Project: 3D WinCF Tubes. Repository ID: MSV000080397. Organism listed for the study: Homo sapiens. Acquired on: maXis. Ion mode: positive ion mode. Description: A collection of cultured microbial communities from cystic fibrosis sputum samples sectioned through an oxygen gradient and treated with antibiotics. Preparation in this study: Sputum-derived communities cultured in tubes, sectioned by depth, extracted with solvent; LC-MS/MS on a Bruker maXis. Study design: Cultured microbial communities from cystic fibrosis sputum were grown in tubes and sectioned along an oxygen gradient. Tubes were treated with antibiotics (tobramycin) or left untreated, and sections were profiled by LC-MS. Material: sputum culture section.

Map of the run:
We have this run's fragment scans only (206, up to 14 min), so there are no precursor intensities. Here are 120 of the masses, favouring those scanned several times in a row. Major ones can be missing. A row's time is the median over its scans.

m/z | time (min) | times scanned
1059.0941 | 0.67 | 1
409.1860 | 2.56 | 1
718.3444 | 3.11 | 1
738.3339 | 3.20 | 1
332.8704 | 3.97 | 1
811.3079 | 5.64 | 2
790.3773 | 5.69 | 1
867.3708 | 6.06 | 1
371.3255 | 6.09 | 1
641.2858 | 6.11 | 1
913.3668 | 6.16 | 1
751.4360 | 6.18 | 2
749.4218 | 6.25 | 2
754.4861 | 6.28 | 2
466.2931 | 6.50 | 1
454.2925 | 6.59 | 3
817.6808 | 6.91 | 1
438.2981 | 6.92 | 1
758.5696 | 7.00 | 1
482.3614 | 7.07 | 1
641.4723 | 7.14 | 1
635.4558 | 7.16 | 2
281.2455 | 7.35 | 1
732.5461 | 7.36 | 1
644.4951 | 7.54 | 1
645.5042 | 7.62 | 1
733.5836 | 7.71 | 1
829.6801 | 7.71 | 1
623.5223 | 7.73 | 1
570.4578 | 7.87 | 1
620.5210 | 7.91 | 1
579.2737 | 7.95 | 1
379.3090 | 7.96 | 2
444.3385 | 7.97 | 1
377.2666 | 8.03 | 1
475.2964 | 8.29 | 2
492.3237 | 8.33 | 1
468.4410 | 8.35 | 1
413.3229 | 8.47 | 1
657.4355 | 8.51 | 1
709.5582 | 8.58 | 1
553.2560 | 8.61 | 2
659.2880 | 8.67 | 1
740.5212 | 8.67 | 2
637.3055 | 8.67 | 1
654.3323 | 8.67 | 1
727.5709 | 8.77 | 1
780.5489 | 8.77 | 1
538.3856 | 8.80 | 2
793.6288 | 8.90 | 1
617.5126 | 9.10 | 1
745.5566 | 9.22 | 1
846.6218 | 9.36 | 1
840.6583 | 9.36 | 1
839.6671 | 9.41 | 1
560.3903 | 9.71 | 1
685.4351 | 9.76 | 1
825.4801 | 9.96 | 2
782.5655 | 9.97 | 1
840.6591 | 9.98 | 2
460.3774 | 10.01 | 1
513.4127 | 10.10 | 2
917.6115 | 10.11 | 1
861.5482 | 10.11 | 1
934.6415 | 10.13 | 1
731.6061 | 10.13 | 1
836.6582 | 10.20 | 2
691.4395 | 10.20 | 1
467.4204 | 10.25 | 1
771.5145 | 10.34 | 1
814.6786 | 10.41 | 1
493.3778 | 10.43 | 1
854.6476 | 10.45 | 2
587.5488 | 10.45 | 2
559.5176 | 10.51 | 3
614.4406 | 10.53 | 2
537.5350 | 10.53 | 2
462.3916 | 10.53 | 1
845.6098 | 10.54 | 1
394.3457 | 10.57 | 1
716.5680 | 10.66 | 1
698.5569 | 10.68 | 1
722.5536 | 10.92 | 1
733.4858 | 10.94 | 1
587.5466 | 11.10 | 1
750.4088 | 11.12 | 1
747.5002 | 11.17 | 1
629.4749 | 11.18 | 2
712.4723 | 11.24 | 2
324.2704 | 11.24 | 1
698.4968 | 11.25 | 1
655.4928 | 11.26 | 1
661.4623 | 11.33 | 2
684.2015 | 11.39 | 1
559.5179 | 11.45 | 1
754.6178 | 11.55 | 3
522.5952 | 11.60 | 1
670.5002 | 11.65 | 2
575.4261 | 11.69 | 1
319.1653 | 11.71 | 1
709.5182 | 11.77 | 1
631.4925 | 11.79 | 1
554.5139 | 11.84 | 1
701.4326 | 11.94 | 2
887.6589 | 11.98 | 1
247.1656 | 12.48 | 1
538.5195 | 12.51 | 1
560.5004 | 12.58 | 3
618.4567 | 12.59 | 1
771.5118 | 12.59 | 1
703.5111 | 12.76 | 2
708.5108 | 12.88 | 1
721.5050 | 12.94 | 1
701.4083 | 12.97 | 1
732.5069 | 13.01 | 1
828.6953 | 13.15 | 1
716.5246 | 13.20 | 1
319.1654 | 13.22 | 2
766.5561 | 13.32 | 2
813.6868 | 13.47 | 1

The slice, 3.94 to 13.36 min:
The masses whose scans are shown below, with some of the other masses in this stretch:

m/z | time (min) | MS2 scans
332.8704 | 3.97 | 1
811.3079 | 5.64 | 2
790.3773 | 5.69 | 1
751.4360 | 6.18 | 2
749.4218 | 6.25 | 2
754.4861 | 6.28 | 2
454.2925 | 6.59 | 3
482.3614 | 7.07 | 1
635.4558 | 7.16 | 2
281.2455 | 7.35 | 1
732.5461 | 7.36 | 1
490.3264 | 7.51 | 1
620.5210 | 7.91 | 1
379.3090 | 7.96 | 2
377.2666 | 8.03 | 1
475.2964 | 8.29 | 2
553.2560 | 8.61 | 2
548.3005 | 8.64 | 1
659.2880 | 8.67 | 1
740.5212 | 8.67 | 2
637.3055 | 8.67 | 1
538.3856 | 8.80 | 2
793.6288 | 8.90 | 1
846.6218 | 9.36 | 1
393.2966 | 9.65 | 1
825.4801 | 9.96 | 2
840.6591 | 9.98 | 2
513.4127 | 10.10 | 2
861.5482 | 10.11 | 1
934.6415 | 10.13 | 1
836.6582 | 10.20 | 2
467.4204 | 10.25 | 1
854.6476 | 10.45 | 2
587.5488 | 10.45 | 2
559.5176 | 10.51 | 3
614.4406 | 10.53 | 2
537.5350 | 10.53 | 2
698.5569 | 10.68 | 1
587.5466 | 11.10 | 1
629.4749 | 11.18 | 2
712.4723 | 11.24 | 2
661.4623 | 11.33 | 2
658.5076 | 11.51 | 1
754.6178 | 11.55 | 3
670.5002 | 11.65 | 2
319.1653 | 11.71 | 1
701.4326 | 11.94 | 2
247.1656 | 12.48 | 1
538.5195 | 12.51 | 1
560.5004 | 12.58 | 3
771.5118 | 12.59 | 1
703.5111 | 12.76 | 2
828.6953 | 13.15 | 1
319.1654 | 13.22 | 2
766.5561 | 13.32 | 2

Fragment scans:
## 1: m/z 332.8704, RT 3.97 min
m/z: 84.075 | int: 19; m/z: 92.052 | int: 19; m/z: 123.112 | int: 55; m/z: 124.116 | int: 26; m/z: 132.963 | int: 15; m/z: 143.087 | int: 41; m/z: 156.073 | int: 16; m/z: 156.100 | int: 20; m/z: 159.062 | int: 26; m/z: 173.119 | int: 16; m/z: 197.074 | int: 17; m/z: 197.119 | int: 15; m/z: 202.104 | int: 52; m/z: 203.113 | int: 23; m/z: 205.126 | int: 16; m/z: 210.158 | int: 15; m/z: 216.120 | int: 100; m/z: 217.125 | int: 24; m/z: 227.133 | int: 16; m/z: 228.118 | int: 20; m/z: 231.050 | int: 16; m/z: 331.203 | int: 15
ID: No confident formula. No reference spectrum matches.

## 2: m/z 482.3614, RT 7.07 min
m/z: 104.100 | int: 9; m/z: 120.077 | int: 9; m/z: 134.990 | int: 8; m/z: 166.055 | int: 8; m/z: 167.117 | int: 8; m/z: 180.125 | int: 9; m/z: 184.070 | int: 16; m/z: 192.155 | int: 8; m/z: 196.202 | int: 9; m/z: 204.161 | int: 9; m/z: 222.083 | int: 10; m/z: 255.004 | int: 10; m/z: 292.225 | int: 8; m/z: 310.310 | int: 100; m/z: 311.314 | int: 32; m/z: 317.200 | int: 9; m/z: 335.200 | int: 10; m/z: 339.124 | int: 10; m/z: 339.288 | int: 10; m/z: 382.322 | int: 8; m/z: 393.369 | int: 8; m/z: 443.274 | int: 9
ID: Best ion formula, uncertain: C24H53NO6P+. The call may need more than this one scan. (p = 0.62).
Peak assignments: 339.288 C21H39O3+ | 310.310 C20H40NO+

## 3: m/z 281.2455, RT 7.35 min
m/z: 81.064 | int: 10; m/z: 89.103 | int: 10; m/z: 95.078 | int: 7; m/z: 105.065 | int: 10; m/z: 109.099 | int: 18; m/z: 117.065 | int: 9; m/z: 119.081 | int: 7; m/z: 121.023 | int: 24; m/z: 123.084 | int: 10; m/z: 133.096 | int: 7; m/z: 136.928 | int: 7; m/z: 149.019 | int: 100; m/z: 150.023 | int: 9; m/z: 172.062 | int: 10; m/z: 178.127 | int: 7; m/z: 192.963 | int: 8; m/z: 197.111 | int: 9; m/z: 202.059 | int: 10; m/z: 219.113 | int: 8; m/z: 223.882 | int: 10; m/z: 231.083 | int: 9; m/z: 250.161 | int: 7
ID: Best ion formula, uncertain: C18H33O2+. The call may need more than this one scan. Some main peaks are unassigned, so the spectrum may be mixed.

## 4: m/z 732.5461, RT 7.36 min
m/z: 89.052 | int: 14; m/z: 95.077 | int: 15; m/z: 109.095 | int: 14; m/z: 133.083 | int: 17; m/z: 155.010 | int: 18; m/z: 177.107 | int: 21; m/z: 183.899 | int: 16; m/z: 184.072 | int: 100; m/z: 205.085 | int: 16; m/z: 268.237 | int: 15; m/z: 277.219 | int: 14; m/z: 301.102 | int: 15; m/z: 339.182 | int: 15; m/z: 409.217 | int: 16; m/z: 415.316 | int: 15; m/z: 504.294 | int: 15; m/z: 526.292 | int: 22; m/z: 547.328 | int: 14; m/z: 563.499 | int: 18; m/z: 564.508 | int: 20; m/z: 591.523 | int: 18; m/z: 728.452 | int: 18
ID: Best ion formula, uncertain: C40H79NO8P+. This scan alone may not settle the call.

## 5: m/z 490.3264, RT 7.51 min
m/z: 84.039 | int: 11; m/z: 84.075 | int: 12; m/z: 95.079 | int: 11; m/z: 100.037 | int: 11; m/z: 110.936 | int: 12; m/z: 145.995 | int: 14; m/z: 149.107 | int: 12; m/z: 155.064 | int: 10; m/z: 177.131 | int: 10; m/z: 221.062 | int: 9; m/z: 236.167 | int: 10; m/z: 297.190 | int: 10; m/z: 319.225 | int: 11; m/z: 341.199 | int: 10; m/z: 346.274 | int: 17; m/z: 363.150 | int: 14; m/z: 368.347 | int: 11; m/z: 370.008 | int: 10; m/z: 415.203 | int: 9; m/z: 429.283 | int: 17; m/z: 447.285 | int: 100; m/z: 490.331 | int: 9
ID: Best ion formula, uncertain: C23H50NNaO6P+. This ion alone may not settle the call. (p = 0.78).
Peak assignments: 490.331 C23H50NNaO6P+ (precursor) | 447.285 C21H45NaO6P+ (loss of C2H5N) | 346.274 C22H36NO2+ | 319.225 C20H31O3+ | 100.037 C2H7NNaO2+

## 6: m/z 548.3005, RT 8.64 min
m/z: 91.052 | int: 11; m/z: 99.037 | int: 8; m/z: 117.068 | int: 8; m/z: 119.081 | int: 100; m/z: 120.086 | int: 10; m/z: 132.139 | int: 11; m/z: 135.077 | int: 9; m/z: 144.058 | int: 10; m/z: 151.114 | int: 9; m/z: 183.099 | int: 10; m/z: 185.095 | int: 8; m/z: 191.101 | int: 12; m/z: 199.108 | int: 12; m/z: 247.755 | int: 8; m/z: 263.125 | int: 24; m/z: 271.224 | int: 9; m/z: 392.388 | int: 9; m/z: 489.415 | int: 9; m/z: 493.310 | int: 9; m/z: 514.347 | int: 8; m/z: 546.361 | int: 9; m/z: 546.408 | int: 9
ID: By mass alone: 132.139 C7H18NO+. No confident formula. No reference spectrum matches.

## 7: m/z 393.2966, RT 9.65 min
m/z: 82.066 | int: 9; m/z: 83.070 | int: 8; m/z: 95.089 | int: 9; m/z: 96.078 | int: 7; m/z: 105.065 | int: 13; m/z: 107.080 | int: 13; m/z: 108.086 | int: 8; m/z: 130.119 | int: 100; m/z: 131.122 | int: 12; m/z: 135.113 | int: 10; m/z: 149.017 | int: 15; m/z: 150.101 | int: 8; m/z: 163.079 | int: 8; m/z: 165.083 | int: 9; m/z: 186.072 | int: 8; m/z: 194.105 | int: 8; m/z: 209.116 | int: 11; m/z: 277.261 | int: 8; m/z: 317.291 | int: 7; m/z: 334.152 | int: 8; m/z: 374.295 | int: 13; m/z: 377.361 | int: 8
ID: Best ion formula, uncertain: C22H42NaO4+. This scan alone may not settle the call. Some main peaks are unassigned, so the spectrum may be mixed.

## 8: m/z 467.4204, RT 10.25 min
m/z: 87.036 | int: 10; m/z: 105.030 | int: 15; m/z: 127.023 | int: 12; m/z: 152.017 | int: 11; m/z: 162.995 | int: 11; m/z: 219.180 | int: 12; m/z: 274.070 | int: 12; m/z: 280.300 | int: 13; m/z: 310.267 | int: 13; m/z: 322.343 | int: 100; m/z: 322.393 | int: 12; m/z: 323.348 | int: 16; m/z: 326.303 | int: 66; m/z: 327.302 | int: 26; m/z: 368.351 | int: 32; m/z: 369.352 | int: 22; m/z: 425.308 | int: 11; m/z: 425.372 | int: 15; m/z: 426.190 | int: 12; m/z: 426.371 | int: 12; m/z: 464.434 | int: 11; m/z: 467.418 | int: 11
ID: Neutral losses: C3H6 to 425.372. Formula candidates: C28H55N2O3+, score 0.35. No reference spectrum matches.

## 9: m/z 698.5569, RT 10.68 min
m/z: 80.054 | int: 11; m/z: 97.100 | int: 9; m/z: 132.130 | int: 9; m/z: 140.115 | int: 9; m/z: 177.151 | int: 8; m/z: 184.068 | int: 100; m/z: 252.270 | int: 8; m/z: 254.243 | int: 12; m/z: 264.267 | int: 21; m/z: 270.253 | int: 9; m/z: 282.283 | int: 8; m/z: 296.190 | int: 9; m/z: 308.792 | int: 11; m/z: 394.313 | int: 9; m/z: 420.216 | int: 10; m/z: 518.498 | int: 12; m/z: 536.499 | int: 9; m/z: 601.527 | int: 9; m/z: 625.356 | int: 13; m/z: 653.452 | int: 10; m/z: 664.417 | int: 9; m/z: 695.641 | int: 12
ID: Best ion formula, uncertain: C40H76NO8+. Some main peaks are unassigned, so the spectrum may be mixed.

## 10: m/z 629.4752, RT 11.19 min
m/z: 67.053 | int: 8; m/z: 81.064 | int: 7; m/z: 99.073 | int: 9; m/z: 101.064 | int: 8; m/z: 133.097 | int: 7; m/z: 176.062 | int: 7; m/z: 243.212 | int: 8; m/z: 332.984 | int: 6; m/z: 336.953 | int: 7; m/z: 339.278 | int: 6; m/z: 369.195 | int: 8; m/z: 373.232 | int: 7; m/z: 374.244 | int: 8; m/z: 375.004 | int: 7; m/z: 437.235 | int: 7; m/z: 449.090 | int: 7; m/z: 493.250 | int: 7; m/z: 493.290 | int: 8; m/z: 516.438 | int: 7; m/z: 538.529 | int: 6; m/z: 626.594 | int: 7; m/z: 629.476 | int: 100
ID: Best ion formula, uncertain: C37H66NaO6+. This ion alone may not settle the call.

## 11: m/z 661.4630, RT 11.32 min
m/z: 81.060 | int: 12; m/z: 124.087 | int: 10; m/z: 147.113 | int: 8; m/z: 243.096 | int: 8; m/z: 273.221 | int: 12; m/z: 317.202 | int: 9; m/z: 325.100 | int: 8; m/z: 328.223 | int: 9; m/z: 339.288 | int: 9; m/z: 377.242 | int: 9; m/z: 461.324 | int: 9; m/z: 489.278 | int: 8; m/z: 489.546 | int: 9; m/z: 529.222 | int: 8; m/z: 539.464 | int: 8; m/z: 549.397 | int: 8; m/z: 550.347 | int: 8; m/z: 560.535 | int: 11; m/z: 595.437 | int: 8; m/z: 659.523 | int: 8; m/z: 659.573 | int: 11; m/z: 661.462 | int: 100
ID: Best ion formula, uncertain: C37H66NaO8+. This ion alone may not settle the call.

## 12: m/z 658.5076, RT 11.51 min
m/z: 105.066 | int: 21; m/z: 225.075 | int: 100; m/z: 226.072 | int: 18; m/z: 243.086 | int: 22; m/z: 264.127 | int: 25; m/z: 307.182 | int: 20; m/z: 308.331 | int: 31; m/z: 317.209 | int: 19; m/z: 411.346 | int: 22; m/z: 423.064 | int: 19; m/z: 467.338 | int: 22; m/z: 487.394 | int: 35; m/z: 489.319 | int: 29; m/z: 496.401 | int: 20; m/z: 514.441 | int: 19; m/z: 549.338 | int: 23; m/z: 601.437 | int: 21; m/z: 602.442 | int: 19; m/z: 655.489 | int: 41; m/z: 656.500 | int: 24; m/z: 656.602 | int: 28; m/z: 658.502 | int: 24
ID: Neutral losses: C4H8 to 602.442. No confident formula. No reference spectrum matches.

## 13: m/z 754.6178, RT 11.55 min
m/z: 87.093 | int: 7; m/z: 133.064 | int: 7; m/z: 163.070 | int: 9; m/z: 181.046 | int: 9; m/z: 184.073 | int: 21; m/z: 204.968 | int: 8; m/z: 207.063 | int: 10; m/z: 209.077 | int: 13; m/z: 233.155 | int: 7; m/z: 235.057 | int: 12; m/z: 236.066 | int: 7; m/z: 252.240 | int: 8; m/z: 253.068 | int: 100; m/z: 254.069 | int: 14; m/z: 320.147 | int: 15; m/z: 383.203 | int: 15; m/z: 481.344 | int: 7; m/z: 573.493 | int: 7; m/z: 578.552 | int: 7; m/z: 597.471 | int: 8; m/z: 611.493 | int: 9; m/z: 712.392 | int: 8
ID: Best ion formula, uncertain: C44H84NO8+.
Peak assignments: 597.471 C35H65O7+ (loss of C9H19NO) | 578.552 C37H72NO3+ (loss of C7H12O5) | 383.203 C20H31O7+ | 320.147 C17H22NO5+ | 253.068 C12H13O6+ | 233.155 C15H21O2+ | 207.063 C11H11O4+ | 133.064 C9H9O+

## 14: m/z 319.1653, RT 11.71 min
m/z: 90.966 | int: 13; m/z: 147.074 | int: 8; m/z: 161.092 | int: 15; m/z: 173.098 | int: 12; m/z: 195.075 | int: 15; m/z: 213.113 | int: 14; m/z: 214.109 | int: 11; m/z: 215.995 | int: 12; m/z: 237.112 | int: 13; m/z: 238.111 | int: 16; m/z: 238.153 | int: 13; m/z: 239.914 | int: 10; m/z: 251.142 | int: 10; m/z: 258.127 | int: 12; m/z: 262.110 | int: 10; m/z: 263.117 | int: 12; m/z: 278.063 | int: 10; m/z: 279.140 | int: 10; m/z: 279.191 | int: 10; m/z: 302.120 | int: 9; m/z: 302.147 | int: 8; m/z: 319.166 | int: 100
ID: Best ion formula, uncertain: C20H24NaO2+. This ion alone may not settle the call. Some main peaks are unassigned, so the spectrum may be mixed.

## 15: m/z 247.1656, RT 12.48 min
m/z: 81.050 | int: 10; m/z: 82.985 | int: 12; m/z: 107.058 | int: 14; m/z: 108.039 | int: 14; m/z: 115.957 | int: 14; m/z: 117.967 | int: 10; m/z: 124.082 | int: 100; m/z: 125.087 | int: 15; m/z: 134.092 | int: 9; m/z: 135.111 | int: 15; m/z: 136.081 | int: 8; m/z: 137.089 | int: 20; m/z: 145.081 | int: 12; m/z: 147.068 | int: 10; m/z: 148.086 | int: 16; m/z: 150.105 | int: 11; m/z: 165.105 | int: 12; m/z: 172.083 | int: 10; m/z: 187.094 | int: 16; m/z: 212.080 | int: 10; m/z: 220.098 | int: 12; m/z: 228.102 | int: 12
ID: Best ion formula, uncertain: C12H19N6+. The call may need more than this one scan. Some main peaks are unassigned, so the spectrum may be mixed.

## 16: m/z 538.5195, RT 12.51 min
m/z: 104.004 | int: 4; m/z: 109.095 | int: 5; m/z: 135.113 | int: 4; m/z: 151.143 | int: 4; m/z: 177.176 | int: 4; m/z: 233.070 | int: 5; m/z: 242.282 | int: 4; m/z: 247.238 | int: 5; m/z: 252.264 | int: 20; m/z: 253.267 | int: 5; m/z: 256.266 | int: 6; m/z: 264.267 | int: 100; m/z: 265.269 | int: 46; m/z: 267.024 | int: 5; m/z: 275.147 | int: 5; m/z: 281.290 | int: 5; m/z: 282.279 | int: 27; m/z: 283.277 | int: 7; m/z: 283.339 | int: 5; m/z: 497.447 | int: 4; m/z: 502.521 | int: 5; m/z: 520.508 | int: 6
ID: Fragments are those of a ceramide. Mass fits Cer 18:1;O2/16:0, C34H67NO3, as [M+H]+. Double-bond positions are not determined.
Peak assignments: 520.508 C34H66NO2+ (loss of H2O) | 282.279 C18H36NO+ | 264.267 C18H34N+

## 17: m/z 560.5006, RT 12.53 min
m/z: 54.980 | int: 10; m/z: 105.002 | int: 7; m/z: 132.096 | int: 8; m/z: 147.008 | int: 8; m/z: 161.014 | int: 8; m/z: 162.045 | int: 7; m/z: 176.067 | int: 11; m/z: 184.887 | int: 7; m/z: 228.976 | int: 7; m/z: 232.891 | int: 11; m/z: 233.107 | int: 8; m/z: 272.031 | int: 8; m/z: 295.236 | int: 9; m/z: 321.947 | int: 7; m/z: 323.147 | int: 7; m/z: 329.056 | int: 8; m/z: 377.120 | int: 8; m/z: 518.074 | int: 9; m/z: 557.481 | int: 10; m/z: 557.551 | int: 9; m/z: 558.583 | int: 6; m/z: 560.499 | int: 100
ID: Appears at about the same time as scan 16, and the two masses fit one molecule, C34H67NO3, as [M+H]+ there and [M+Na]+ here. So this ion is probably C34H67NNaO3+.

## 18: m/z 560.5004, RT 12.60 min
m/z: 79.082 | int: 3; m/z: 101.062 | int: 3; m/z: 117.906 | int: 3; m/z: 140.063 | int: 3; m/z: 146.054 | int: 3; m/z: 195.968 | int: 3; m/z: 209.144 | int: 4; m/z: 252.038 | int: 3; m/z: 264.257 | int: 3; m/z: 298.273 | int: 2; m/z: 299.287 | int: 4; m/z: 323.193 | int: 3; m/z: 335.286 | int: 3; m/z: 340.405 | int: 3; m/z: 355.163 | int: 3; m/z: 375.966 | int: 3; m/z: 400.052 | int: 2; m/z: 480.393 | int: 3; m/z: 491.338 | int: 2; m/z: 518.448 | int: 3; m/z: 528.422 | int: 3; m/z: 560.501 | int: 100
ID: Appears at about the same time as scan 16, and the two masses fit one molecule, C34H67NO3, as [M+H]+ there and [M+Na]+ here. So this ion is probably C34H67NNaO3+.

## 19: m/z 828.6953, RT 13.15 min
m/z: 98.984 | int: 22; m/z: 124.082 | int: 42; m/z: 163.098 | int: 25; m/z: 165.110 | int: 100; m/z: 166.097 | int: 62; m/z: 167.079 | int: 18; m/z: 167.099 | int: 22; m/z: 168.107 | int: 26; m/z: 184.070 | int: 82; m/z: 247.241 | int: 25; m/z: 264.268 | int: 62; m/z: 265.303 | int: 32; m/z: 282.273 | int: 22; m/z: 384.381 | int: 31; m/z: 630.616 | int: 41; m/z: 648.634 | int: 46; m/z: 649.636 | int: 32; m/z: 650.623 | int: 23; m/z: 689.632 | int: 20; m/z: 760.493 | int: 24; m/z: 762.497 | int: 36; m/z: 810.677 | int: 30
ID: Neutral losses: H2O to 810.677, C6H12O6 to 648.634. No confident formula. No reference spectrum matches.

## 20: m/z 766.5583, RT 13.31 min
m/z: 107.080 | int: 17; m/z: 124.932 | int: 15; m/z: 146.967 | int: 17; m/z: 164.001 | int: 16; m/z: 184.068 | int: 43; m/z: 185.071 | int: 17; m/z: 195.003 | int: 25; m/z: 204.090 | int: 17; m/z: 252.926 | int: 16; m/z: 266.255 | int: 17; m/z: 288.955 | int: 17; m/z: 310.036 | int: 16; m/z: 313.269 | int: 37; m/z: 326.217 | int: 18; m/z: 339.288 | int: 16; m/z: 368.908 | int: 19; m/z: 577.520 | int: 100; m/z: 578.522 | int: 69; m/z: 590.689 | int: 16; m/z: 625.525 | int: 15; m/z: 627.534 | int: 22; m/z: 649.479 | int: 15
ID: Best ion formula, uncertain: C40H81NO10P+. (p = 0.83). Likely class: Glycerophospholipids.
Peak assignments: 649.479 C35H70O8P+ (loss of C5H11NO2) | 578.522 C33H73NO4P+ (loss of C7H8O6) | 577.520 C37H69O4+ | 339.288 C21H39O3+ | 326.217 C14H32NO7+ | 195.003 C5H8O6P+

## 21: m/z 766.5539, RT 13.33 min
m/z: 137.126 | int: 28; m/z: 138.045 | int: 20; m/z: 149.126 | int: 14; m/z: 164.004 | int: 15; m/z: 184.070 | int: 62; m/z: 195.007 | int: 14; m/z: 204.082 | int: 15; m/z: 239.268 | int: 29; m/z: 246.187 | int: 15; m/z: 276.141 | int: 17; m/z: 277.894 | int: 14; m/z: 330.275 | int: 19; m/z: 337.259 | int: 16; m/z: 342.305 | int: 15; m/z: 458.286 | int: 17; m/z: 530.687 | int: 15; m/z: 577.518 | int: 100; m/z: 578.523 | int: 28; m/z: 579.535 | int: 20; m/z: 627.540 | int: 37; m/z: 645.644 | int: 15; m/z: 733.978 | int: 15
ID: Best ion formula, uncertain: C40H81NO10P+. This scan alone may not settle the call.

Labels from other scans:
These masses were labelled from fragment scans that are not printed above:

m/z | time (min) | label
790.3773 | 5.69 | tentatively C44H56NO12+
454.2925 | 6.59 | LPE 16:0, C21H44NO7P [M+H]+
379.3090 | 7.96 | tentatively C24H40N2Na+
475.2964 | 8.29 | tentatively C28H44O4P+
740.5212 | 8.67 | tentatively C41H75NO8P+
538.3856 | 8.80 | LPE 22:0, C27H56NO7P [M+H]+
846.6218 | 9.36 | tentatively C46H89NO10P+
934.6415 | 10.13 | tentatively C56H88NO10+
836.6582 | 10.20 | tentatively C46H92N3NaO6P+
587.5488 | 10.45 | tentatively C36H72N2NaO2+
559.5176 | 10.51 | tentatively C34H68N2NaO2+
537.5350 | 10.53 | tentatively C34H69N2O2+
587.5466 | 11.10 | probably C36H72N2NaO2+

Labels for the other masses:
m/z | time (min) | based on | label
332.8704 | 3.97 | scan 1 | no label
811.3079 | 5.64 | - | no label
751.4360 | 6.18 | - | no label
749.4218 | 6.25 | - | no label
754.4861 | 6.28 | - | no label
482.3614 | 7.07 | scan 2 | tentatively C24H53NO6P+
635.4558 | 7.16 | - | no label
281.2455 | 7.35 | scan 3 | tentatively C18H33O2+ (the spectrum may be mixed)
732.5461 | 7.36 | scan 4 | tentatively C40H79NO8P+
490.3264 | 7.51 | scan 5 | tentatively C23H50NNaO6P+
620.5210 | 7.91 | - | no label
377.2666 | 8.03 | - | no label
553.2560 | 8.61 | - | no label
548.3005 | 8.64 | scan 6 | no label
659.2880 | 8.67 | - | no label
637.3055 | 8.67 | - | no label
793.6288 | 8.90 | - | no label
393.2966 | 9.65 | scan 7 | tentatively C22H42NaO4+ (the spectrum may be mixed)
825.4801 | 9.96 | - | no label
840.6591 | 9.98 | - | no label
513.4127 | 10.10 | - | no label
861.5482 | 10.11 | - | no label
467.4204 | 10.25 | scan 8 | no label
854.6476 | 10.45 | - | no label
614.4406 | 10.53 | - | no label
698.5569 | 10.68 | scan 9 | tentatively C40H76NO8+ (the spectrum may be mixed)
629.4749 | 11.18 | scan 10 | tentatively C37H66NaO6+
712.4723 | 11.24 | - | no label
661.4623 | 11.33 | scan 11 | tentatively C37H66NaO8+
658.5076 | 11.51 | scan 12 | no label
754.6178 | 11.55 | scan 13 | tentatively C44H84NO8+
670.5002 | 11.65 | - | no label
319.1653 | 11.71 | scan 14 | tentatively C20H24NaO2+ (the spectrum may be mixed)
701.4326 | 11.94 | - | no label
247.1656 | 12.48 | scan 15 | tentatively C12H19N6+ (the spectrum may be mixed)
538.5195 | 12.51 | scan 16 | Cer 18:1;O2/16:0, C34H67NO3 [M+H]+
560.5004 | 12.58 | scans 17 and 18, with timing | probably [M+Na]+ of the molecule that gives 538.5195 (Cer 18:1;O2/16:0)
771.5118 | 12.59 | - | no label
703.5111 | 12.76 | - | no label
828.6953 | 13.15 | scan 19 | no label
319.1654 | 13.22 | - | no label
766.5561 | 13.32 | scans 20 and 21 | tentatively C40H81NO10P+

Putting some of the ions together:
- At 12.51 min, 2 masses probably come from one molecule, Cer 18:1;O2/16:0 (C34H67NO3): 538.5195 [M+H]+ and 560.5004 [M+Na]+.